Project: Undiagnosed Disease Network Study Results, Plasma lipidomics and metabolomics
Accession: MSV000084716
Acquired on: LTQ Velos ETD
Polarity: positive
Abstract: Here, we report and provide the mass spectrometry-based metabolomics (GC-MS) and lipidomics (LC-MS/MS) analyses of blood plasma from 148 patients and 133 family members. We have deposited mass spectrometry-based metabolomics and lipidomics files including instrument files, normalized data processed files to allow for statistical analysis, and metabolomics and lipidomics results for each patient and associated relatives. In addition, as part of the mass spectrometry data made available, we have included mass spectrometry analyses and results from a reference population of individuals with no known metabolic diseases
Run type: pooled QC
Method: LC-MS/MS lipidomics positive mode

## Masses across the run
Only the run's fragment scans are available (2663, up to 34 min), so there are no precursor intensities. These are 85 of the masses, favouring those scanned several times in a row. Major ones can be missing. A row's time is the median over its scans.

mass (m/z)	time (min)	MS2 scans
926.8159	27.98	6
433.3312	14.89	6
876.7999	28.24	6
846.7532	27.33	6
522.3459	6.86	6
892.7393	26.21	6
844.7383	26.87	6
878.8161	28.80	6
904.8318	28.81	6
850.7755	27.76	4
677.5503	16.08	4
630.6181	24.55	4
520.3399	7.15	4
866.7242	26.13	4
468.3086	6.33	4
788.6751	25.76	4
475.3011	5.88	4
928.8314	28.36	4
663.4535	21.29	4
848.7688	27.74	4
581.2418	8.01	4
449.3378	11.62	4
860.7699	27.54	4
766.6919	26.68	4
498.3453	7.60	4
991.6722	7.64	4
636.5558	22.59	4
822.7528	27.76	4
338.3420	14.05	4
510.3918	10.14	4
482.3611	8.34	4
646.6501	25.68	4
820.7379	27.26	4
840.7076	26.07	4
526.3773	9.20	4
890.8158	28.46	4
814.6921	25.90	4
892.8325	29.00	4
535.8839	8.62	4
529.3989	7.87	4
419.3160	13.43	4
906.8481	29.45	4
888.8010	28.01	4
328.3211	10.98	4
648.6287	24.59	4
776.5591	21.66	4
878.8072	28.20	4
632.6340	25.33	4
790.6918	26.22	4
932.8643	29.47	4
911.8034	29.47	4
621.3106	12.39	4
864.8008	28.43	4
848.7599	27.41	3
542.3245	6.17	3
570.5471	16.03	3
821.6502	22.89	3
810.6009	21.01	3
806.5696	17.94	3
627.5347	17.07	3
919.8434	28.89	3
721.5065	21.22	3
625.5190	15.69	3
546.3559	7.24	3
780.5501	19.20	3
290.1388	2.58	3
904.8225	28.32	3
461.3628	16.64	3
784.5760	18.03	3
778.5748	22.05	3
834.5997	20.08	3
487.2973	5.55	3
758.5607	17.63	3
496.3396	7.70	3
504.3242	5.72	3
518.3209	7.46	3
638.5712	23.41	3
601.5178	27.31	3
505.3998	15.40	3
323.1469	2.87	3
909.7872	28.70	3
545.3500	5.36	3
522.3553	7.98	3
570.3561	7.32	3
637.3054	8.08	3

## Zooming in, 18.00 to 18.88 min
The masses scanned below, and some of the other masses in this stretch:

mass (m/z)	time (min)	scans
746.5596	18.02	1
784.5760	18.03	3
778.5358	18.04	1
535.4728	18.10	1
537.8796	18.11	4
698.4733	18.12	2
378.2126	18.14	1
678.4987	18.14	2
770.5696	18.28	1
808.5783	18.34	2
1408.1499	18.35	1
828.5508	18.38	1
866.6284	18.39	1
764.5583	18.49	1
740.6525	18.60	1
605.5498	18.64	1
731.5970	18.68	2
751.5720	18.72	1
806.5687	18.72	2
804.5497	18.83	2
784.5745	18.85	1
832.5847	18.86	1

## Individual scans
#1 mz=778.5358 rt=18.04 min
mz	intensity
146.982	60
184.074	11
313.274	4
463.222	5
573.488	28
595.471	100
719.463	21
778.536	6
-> Ion formula probably C42H78NNaO8P+. Likely class: Glycerophospholipids.
Peak formulas, by exact mass: 778.536 precursor; 719.463 C39H69NaO8P+; 573.488 C37H65O4+; 463.222 C23H37NaO6P+; 313.274 C19H37O3+; 146.982 C2H5NaO4P+

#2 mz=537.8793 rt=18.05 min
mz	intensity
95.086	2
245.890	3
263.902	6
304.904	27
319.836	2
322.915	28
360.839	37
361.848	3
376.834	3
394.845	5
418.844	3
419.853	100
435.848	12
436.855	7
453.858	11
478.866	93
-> Likely inorganic or metal-containing ion.

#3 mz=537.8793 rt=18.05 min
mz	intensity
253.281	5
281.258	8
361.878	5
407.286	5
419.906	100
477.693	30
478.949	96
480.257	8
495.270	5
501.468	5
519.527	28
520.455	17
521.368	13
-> Likely inorganic or metal-containing ion. A better scan would help confirm this.

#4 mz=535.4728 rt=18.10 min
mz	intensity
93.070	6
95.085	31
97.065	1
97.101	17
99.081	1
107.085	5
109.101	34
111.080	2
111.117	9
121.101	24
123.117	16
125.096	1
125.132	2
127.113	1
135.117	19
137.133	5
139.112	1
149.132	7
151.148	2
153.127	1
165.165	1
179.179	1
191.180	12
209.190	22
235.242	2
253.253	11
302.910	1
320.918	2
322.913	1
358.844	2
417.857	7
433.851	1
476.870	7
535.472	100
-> Ion formula probably C34H63O4+.
Peak formulas, by exact mass: 535.472 precursor; 253.253 C17H33O+; 235.242 C17H31+; 209.190 C14H25O+; 191.180 C14H23+; 151.148 C11H19+; 149.132 C11H17+; 137.133 C10H17+; 135.117 C10H15+; 125.132 C9H17+; 123.117 C9H15+; 121.101 C9H13+; 111.117 C8H15+; 111.080 C7H11O+; 109.101 C8H13+; 107.085 C8H11+; 97.101 C7H13+; 95.085 C7H11+; 93.070 C7H9+

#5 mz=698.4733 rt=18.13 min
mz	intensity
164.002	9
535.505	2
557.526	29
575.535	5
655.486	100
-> Ion formula C36H70NNaO8P+; adduct and structure open. A better scan would help confirm this. Some main peaks are unassigned, so the spectrum may be mixed.

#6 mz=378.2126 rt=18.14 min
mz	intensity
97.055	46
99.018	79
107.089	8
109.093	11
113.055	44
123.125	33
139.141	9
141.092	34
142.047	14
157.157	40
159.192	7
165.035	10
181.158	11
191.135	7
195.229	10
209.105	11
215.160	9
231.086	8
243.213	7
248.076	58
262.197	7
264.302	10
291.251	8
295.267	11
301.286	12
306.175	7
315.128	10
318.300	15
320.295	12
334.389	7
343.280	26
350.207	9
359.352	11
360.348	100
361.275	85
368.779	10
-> Small ions: 141.092 C8H13O2+.

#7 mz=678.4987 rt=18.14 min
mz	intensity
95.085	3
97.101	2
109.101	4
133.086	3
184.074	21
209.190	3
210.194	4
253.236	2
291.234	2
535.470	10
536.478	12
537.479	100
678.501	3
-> Ion formula probably C36H71NO8P+. What was isolated is the M+2 isotope of that ion.

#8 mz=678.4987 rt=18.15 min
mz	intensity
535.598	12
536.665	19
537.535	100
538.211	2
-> Ion formula probably C36H71NO8P+. What was isolated is the M+2 isotope of that ion.

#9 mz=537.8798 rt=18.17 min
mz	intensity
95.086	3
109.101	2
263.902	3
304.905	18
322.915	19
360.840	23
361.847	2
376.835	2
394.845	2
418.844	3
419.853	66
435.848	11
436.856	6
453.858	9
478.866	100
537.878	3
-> Likely inorganic or metal-containing ion.

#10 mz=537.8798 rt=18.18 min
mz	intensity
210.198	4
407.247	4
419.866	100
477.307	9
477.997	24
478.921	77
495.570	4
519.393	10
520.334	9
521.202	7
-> Likely inorganic or metal-containing ion. A better scan would help confirm this.

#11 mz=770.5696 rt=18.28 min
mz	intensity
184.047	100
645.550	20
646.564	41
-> Ion formula C43H81NO8P+; adduct and structure open. A better scan would help confirm this.

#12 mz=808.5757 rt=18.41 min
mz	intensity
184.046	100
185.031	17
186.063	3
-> Ion formula probably C46H81NO8P+. What was isolated is the M+2 isotope of that ion.

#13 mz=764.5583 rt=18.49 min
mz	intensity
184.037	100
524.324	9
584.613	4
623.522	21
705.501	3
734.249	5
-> C44H79NO7P+; most likely C44H78NO7P as [M+H]+. No structure assigned. A better scan would help confirm this.
Peak formulas, by exact mass: 584.613 C41H78N+; 184.037 C4H11NO5P+

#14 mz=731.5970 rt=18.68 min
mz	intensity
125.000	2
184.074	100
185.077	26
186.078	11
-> A weak lead: SM 36:2;O2, C41H81N2O6P, [M+H]+. What was isolated is the M+2 isotope of that ion.

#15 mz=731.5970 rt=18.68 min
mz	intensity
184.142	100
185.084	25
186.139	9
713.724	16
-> Ion formula probably C41H82N2O6P+. What was isolated is the M+2 isotope of that ion.

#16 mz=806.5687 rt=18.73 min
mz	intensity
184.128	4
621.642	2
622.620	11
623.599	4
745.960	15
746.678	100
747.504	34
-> Ion formula probably C46H81NO8P+. A better scan would help confirm this. Some main peaks are unassigned, so the spectrum may be mixed.

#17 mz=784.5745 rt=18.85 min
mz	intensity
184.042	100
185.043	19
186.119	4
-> Ion formula probably C44H81NO8P+. What was isolated is the M+2 isotope of that ion.

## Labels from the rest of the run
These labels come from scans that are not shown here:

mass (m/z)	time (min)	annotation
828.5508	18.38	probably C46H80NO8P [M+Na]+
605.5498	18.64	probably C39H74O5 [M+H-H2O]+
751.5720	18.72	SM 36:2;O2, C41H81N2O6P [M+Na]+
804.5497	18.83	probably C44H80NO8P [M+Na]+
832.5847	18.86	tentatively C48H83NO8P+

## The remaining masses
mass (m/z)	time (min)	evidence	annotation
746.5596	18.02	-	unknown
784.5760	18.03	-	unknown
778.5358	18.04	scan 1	tentatively C42H78NNaO8P+
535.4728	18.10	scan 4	tentatively C34H63O4+
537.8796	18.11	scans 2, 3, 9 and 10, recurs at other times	probably an inorganic or metal-containing ion (perhaps background, or a peak's tail)
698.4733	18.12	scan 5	probably C36H70NNaO8P+ (the spectrum may be mixed)
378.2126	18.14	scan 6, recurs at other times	unknown (perhaps background, or a peak's tail)
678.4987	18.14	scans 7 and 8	perhaps an isotope peak of C36H71NO8P+
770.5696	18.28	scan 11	probably C43H81NO8P+
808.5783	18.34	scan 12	perhaps an isotope peak of C46H81NO8P+
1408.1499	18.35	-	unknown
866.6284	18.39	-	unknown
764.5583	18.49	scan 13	probably C44H78NO7P [M+H]+
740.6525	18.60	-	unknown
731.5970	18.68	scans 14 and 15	perhaps an isotope peak of C41H82N2O6P+
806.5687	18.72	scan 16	tentatively C46H81NO8P+ (the spectrum may be mixed)
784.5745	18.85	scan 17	perhaps an isotope peak of C44H81NO8P+